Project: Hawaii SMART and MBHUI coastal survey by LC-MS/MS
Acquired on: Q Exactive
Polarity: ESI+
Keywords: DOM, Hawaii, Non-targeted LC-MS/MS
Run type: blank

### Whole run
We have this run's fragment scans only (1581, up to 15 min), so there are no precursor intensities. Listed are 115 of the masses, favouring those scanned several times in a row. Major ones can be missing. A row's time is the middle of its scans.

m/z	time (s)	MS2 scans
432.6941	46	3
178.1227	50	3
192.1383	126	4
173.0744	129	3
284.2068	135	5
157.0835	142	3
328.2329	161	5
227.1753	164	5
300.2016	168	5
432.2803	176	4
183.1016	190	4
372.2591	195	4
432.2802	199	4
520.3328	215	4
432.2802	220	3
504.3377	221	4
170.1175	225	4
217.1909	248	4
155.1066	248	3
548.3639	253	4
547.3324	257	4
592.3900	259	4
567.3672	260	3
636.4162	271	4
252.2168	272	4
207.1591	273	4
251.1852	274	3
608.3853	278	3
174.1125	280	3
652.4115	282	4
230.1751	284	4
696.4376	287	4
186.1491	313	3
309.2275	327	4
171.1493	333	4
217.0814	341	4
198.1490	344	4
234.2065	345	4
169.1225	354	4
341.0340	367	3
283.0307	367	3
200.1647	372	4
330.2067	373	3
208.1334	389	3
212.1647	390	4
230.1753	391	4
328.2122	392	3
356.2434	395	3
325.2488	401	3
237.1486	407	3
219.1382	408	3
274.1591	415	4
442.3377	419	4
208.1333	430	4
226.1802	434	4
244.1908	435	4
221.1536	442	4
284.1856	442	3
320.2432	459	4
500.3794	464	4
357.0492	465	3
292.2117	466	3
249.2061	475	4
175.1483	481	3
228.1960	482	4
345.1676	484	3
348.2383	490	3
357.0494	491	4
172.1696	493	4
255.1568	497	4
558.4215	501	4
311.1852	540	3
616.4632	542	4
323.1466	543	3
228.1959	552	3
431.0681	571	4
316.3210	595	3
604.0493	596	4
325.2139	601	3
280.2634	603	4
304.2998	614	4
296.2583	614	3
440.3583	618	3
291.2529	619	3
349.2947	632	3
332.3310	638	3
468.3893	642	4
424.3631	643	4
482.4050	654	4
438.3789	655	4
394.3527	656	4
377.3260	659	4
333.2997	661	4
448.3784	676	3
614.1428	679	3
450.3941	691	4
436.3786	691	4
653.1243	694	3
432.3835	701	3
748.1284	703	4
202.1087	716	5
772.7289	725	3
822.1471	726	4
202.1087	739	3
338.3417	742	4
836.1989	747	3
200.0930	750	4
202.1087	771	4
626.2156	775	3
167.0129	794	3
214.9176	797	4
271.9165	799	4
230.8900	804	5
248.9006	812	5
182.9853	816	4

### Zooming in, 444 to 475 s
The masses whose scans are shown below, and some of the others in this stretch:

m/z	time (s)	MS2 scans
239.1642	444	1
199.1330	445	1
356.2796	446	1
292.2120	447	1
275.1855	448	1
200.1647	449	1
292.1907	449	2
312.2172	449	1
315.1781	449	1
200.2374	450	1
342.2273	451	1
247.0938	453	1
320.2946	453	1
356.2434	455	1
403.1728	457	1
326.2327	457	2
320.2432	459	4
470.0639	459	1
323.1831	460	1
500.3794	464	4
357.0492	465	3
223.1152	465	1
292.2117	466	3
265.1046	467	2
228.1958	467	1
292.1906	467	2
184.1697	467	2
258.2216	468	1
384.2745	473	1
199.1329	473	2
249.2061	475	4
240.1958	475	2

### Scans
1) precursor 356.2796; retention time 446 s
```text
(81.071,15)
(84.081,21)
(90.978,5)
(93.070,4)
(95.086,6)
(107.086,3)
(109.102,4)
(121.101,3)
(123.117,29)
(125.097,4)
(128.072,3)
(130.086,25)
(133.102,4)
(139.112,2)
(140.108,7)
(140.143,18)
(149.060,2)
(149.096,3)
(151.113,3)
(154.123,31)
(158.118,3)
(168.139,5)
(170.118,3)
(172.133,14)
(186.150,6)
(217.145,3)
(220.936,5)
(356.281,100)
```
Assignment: Composition C20H38NO4+; not identified further. Class: Fatty Acyls. This scan alone may not settle the call.
Annotated peaks: 81.071 C6H9+; 84.081 C5H10N+; 93.070 C7H9+; 95.086 C7H11+; 107.086 C8H11+; 109.102 C8H13+; 121.101 C9H13+; 123.117 C9H15+; 125.097 C8H13O+; 128.072 C6H10NO2+; 130.086 C6H12NO2+; 133.102 C10H13+; 139.112 C9H15O+; 140.108 C8H14NO+; 140.143 C9H18N+; 149.060 C9H9O2+; 149.096 C10H13O+; 151.113 C10H15O+; 154.123 C9H16NO+; 158.118 C8H16NO2+ (loss of C12H22O2); 168.139 C10H18NO+ (loss of C10H20O3); 170.118 C9H16NO2+ (loss of C11H22O2); 172.133 C9H18NO2+ (loss of C11H20O2); 186.150 C10H20NO2+ (loss of C10H18O2); 217.145 C11H21O4+ (loss of C9H17N); 356.281 precursor

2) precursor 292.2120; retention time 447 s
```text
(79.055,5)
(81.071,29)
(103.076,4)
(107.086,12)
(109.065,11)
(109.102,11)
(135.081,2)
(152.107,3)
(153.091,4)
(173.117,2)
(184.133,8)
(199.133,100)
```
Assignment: Tentative composition C14H30NO5+.
Annotated peaks: 79.055 C6H7+; 81.071 C6H9+; 103.076 C5H11O2+ (loss of C9H19NO3); 107.086 C8H11+; 109.065 C7H9O+; 109.102 C8H13+; 199.133 C11H19O3+

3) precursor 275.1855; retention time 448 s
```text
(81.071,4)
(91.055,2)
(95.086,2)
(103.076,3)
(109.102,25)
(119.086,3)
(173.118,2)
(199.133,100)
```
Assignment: Likely formula C14H26O5 ([M+H]+, ion C14H27O5+).
Annotated peaks: 109.102 C8H13+ (loss of C6H14O5); 199.133 C11H19O3+ (loss of C3H8O2)

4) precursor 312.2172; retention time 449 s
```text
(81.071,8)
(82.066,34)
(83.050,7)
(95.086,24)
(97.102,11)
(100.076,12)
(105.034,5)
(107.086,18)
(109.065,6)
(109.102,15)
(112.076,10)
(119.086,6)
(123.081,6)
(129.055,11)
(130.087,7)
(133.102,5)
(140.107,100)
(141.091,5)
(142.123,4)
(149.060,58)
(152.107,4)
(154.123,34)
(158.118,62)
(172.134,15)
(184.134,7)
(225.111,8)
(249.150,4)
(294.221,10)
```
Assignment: Composition C17H30NO4+; not identified further.
Annotated peaks: 81.071 C6H9+; 82.066 C5H8N+; 83.050 C5H7O+; 95.086 C7H11+; 97.102 C7H13+; 100.076 C5H10NO+; 105.034 C7H5O+; 107.086 C8H11+; 109.065 C7H9O+; 109.102 C8H13+; 112.076 C6H10NO+; 119.086 C9H11+ (loss of C8H19NO4); 123.081 C8H11O+ (loss of C9H19NO3); 129.055 C6H9O3+ (loss of C11H21NO); 130.087 C6H12NO2+ (loss of C11H18O2); 133.102 C10H13+ (loss of C7H17NO4); 140.107 C8H14NO+ (loss of C9H16O3); 141.091 C8H13O2+ (loss of C9H17NO2); 142.123 C8H16NO+ (loss of C9H14O3); 149.060 C9H9O2+; 152.107 C9H14NO+ (loss of C8H16O3); 154.123 C9H16NO+ (loss of C8H14O3); 158.118 C8H16NO2+ (loss of C9H14O2); 172.134 C9H18NO2+ (loss of C8H12O2); 184.134 C10H18NO2+ (loss of C7H12O2); 249.150 C15H21O3+

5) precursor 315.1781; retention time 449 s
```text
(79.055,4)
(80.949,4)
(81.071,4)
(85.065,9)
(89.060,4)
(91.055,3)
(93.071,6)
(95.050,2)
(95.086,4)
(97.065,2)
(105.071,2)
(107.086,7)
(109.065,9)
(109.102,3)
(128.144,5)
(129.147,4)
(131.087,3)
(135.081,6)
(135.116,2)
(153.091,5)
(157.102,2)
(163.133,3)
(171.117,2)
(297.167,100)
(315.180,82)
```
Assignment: Tentative composition C14H28NaO6+.
Annotated peaks: 85.065 C5H9O+; 89.060 C4H9O2+; 93.071 C7H9+; 95.086 C7H11+; 107.086 C8H11+; 109.065 C7H9O+; 135.081 C9H11O+; 153.091 C9H13O2+; 297.167 C14H26NaO5+ (loss of H2O); 315.180 precursor
Ranked candidates for C14H28O6 [M+Na]+: OC1(O)CCCCCCCCCCCC(O)(O)C1(O)O (in silico), p=10%; COCC1(C)OC(C)(COC)C(C)(O)C(C)(O)C1(C)O, p=5%; not listed, p=85%

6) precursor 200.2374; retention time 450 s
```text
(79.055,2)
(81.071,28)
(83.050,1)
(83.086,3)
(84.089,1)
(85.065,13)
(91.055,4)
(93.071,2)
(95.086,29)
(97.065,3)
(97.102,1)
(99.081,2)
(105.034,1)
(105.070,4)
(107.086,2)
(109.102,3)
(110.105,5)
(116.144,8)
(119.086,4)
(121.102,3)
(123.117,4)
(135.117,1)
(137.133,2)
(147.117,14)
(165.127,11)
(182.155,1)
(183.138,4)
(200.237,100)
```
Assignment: Tentative composition C13H30N+.

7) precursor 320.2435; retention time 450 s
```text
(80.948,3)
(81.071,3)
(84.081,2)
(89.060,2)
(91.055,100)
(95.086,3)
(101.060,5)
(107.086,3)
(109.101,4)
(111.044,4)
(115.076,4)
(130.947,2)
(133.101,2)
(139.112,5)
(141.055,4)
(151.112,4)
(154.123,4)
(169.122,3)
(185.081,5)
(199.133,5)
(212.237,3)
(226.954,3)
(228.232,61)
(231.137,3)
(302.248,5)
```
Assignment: Tentative formulas, best first: C16H34NO5+ 0.75. Under C16H34NO5+: assigned ions: 228.232 C14H30NO+, 141.055 C7H9O3+, 139.112 C9H15O+, 115.076 C6H11O2+, 109.101 C8H13+, 101.060 C5H9O2+, 91.055 C7H7+. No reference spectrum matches.

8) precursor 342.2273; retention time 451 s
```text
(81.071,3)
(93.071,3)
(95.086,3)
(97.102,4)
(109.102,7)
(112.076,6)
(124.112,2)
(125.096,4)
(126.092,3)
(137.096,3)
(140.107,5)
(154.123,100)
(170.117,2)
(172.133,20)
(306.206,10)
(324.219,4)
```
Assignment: Likely formula C18H31NO5 ([M+H]+, ion C18H32NO5+).
Annotated peaks: 109.102 C8H13+; 112.076 C6H10NO+; 140.107 C8H14NO+; 154.123 C9H16NO+ (loss of C9H16O4); 172.133 C9H18NO2+ (loss of C9H14O3)
Ranked candidates for C18H31NO5 [M+H]+: O=C(O)CCCCCCCC(=O)NCC1(CC(=O)O)CCCCC1 (in silico), p=12%; not listed, p=88%

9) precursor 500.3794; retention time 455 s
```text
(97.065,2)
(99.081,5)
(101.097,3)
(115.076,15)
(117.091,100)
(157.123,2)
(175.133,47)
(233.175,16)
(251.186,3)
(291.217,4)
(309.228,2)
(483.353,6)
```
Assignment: [M+NH4]+ of C24H50O9, probably PPG (8), CC(O)COC(C)COC(C)COC(C)COC(C)COC(C)COC(C)COC(C)CO. Class: Organooxygen compounds.
Annotated peaks: 99.081 C6H11O+; 115.076 C6H11O2+; 117.091 C6H13O2+; 175.133 C9H19O3+; 233.175 C12H25O4+; 483.353 C24H51O9+ (loss of NH3)
Ranked candidates for C24H50O9 [M+NH4]+: PPG (8), CC(O)COC(C)COC(C)COC(C)COC(C)COC(C)COC(C)COC(C)CO, p=77%; OCCCOCCCOCCCOCCCOCCCOCCCOCCCOCCCO, p=5%; CC(O)COC(C)COC(C)COC(C)COCC(C)OCC(C)OCC(C)OCC(C)O, p=4%; not listed, p=14%

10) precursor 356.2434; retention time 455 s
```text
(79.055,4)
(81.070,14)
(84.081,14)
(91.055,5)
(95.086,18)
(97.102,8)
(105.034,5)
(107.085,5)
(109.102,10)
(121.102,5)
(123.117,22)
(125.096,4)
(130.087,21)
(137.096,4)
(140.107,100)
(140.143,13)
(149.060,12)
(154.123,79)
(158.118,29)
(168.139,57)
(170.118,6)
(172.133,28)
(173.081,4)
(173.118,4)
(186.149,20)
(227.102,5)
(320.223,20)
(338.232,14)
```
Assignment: Likely formula C19H33NO5 ([M+H]+, ion C19H34NO5+).
Annotated peaks: 79.055 C6H7+; 81.070 C6H9+; 84.081 C5H10N+; 91.055 C7H7+; 95.086 C7H11+; 97.102 C7H13+; 105.034 C7H5O+; 107.085 C8H11+; 109.102 C8H13+; 121.102 C9H13+; 123.117 C9H15+; 130.087 C6H12NO2+; 140.107 C8H14NO+; 140.143 C9H18N+; 149.060 C9H9O2+; 154.123 C9H16NO+; 158.118 C8H16NO2+ (loss of C11H18O3); 168.139 C10H18NO+ (loss of C9H16O4); 170.118 C9H16NO2+ (loss of C10H18O3); 172.133 C9H18NO2+ (loss of C10H16O3); 173.081 C8H13O4+ (loss of C11H21NO); 186.149 C10H20NO2+ (loss of C9H14O3); 320.223 C19H30NO3+ (loss of 2 H2O)

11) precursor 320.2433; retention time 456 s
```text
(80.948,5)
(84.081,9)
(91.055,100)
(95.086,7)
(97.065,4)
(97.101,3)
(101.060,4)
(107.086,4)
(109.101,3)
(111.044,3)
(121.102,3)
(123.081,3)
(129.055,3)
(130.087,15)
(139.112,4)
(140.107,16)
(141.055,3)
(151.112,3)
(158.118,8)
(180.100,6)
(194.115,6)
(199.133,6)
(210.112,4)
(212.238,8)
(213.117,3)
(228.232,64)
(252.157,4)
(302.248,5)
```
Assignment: Tentative formulas, best first: C16H34NO5+ 0.77. Under C16H34NO5+: assigned product ions: 228.232 C14H30NO+, 212.238 C14H30N+, 158.118 C8H16NO2+, 139.112 C9H15O+, 97.065 C6H9O+, 95.086 C7H11+, 91.055 C7H7+. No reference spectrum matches.

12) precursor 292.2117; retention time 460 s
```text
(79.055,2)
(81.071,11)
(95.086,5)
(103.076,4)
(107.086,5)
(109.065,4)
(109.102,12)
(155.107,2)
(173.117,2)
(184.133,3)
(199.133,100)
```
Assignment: Tentative composition C14H30NO5+.
Annotated peaks: 81.071 C6H9+; 95.086 C7H11+; 103.076 C5H11O2+ (loss of C9H19NO3); 107.086 C8H11+; 109.065 C7H9O+; 109.102 C8H13+; 199.133 C11H19O3+

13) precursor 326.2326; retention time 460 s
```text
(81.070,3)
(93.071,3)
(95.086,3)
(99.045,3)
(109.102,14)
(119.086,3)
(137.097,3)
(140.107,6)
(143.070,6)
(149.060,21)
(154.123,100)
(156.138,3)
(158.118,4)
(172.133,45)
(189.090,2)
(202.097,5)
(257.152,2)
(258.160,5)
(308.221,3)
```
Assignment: Composition C18H32NO4+; not identified further.
Annotated peaks: 109.102 C8H13+; 140.107 C8H14NO+ (loss of C10H18O3); 143.070 C7H11O3+ (loss of C11H21NO); 149.060 C9H9O2+; 154.123 C9H16NO+ (loss of C9H16O3); 172.133 C9H18NO2+ (loss of C9H14O2)

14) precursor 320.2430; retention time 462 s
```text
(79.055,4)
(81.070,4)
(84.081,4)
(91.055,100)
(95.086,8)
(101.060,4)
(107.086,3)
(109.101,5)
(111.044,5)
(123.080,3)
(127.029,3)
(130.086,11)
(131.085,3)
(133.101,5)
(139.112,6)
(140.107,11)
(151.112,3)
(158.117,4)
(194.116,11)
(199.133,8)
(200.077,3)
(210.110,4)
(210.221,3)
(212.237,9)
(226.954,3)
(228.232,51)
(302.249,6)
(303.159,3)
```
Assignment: Tentative composition C16H34NO5+. This spectrum alone may not be enough to confirm it.
Annotated peaks: 81.070 C6H9+; 91.055 C7H7+; 95.086 C7H11+; 101.060 C5H9O2+; 109.101 C8H13+; 111.044 C6H7O2+; 133.101 C10H13+; 139.112 C9H15O+; 212.237 C14H30N+ (loss of C2H4O5); 228.232 C14H30NO+ (loss of C2H4O4)

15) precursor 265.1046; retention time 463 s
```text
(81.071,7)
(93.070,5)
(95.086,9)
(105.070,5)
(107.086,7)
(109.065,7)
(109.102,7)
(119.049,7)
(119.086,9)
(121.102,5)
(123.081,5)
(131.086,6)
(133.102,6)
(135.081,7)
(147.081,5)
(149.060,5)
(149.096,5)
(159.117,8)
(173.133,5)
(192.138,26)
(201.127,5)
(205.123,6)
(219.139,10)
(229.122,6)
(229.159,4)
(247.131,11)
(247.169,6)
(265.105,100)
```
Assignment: Tentative composition C12H18NaO5+. This ion alone may not settle the call.
Annotated peaks: 81.071 C6H9+ (loss of C6H9NaO5); 93.070 C7H9+ (loss of C5H9NaO5); 95.086 C7H11+ (loss of C5H7NaO5); 105.070 C8H9+ (loss of C4H9NaO5); 107.086 C8H11+ (loss of C4H7NaO5); 109.065 C7H9O+ (loss of C5H9NaO4); 109.102 C8H13+ (loss of C4H5NaO5); 119.049 C8H7O+; 119.086 C9H11+ (loss of C3H7NaO5); 121.102 C9H13+ (loss of C3H5NaO5); 123.081 C8H11O+ (loss of C4H7NaO4); 131.086 C10H11+; 133.102 C10H13+ (loss of C2H5NaO5); 135.081 C9H11O+ (loss of C3H7NaO4); 147.081 C10H11O+; 149.060 C9H9O2+; 149.096 C10H13O+ (loss of C2H5NaO4); 265.105 precursor

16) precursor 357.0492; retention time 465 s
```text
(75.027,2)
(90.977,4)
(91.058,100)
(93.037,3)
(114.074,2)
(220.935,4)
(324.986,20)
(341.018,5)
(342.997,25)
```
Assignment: Tentative formulas, best first: C15H18ClN2O2S2+ 0.13. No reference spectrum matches.

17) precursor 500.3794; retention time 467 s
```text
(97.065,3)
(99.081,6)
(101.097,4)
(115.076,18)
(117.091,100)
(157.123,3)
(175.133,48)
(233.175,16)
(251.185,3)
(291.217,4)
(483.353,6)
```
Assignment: [M+NH4]+ of C24H50O9, probably PPG (8), CC(O)COC(C)COC(C)COC(C)COC(C)COC(C)COC(C)COC(C)CO.
Annotated peaks: 99.081 C6H11O+; 115.076 C6H11O2+; 117.091 C6H13O2+; 175.133 C9H19O3+; 233.175 C12H25O4+; 483.353 C24H51O9+ (loss of NH3)
Ranked candidates for C24H50O9 [M+NH4]+: PPG (8), CC(O)COC(C)COC(C)COC(C)COC(C)COC(C)COC(C)COC(C)CO, p=77%; OCCCOCCCOCCCOCCCOCCCOCCCOCCCOCCCO, p=5%; CC(O)COC(C)COC(C)COC(C)COCC(C)OCC(C)OCC(C)OCC(C)O, p=4%; not listed, p=14%

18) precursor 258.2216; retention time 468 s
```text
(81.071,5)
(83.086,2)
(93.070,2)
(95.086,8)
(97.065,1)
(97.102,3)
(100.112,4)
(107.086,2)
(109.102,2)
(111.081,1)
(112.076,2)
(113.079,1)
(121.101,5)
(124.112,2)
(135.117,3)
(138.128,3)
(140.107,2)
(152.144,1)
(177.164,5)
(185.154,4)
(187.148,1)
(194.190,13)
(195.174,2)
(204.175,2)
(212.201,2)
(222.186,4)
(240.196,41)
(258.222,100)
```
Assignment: Small ions: 138.128 C9H16N+, 135.117 C10H15+, 121.101 C9H13+, 109.102 C8H13+, 107.086 C8H11+, 100.112 C6H14N+, 97.102 C7H13+, 95.086 C7H11+, 93.070 C7H9+, 83.086 C6H11+, 81.071 C6H9+. Formula: undetermined. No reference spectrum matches.

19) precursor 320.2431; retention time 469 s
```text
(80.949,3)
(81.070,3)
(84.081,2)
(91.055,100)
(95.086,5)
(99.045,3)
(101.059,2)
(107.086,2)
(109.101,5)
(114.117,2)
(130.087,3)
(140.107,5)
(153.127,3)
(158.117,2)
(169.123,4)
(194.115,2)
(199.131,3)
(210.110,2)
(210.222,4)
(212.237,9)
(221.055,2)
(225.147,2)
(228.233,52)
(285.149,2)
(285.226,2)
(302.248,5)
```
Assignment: Tentative composition C16H34NO5+. This spectrum alone may not be enough to confirm it.
Annotated peaks: 91.055 C7H7+; 95.086 C7H11+; 109.101 C8H13+; 169.123 C10H17O2+; 212.237 C14H30N+ (loss of C2H4O5); 228.233 C14H30NO+ (loss of C2H4O4)

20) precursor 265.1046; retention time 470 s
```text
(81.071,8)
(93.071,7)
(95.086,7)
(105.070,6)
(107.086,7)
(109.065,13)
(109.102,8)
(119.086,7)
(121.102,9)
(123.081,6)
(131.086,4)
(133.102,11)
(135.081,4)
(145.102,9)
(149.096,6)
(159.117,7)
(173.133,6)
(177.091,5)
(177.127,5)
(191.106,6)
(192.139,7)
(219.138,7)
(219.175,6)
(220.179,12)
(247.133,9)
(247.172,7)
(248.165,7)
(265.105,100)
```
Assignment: Tentative composition C12H18NaO5+. This ion alone may not settle the call.
Annotated peaks: 81.071 C6H9+ (loss of C6H9NaO5); 93.071 C7H9+ (loss of C5H9NaO5); 95.086 C7H11+ (loss of C5H7NaO5); 105.070 C8H9+ (loss of C4H9NaO5); 107.086 C8H11+ (loss of C4H7NaO5); 109.065 C7H9O+ (loss of C5H9NaO4); 109.102 C8H13+ (loss of C4H5NaO5); 119.086 C9H11+ (loss of C3H7NaO5); 121.102 C9H13+ (loss of C3H5NaO5); 123.081 C8H11O+ (loss of C4H7NaO4); 131.086 C10H11+; 133.102 C10H13+ (loss of C2H5NaO5); 135.081 C9H11O+ (loss of C3H7NaO4); 145.102 C11H13+; 149.096 C10H13O+ (loss of C2H5NaO4); 177.091 C11H13O2+; 265.105 precursor

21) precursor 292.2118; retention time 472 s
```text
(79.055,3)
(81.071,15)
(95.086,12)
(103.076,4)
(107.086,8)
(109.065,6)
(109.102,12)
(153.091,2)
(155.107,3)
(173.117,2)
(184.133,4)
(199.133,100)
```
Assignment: Tentative composition C14H30NO5+.
Annotated peaks: 81.071 C6H9+; 95.086 C7H11+; 103.076 C5H11O2+ (loss of C9H19NO3); 107.086 C8H11+; 109.065 C7H9O+; 109.102 C8H13+; 199.133 C11H19O3+

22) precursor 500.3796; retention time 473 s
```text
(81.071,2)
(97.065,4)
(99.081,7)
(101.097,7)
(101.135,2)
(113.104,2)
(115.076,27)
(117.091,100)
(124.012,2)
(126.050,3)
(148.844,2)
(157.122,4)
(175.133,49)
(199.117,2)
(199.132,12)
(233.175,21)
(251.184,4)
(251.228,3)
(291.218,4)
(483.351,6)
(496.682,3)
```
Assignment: [M+NH4]+ of C24H50O9, probably PPG (8), CC(O)COC(C)COC(C)COC(C)COC(C)COC(C)COC(C)COC(C)CO.
Annotated peaks: 99.081 C6H11O+; 101.097 C6H13O+; 115.076 C6H11O2+; 117.091 C6H13O2+; 175.133 C9H19O3+; 233.175 C12H25O4+
Ranked candidates for C24H50O9 [M+NH4]+: PPG (8), CC(O)COC(C)COC(C)COC(C)COC(C)COC(C)COC(C)COC(C)CO, p=76%; OCCCOCCCOCCCOCCCOCCCOCCCOCCCOCCCO, p=5%; CC(O)COC(C)COC(C)COC(C)COCC(C)OCC(C)OCC(C)OCC(C)O, p=4%; not listed, p=15%

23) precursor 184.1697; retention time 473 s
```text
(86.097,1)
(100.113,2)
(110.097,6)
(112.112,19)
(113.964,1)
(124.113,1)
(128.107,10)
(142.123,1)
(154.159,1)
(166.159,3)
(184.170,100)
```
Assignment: Likely formula C11H21NO ([M+H]+, ion C11H22NO+).
Annotated peaks: 86.097 C5H12N+ (loss of C6H10O); 100.113 C6H14N+ (loss of C5H8O); 110.097 C7H12N+ (loss of C4H10O); 112.112 C7H14N+ (loss of C4H8O); 124.113 C8H14N+ (loss of C3H8O); 128.107 C7H14NO+ (loss of C4H8); 142.123 C8H16NO+ (loss of C3H6); 166.159 C11H20N+ (loss of H2O); 184.170 precursor

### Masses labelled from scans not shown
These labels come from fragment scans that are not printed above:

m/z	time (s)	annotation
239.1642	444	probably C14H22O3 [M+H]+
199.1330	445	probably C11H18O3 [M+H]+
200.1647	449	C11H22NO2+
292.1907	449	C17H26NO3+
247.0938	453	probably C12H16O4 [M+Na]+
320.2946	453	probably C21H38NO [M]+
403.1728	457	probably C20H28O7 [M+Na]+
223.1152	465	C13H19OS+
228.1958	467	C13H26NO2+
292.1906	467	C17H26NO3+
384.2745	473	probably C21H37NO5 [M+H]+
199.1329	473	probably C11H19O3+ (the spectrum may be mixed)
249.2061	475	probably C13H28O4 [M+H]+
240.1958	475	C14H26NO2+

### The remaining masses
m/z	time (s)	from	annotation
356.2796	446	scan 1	probably C20H38NO4+
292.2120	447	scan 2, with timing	probably [M+NH4]+ of the molecule that gives 275.1855 (C14H26O5)
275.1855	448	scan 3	probably C14H26O5 [M+H]+
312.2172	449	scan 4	C17H30NO4+
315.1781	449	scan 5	tentatively C14H28NaO6+
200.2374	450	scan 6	tentatively C13H30N+
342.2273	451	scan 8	probably C18H31NO5 [M+H]+
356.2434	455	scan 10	probably C19H33NO5 [M+H]+
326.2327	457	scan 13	C18H32NO4+
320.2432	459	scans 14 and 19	tentatively C16H34NO5+
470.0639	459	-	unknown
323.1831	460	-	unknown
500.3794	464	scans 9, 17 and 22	likely PPG (8), C24H50O9 [M+NH4]+, usually a lab contaminant
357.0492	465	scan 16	unknown
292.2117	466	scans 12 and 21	tentatively C14H30NO5+
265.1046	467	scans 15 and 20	tentatively C12H18NaO5+
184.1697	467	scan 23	probably C11H21NO [M+H]+
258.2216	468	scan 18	unknown

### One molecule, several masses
- At 448 s, 2 masses probably come from one molecule, C14H26O5: 275.1855 [M+H]+ and 292.2120 [M+NH4]+.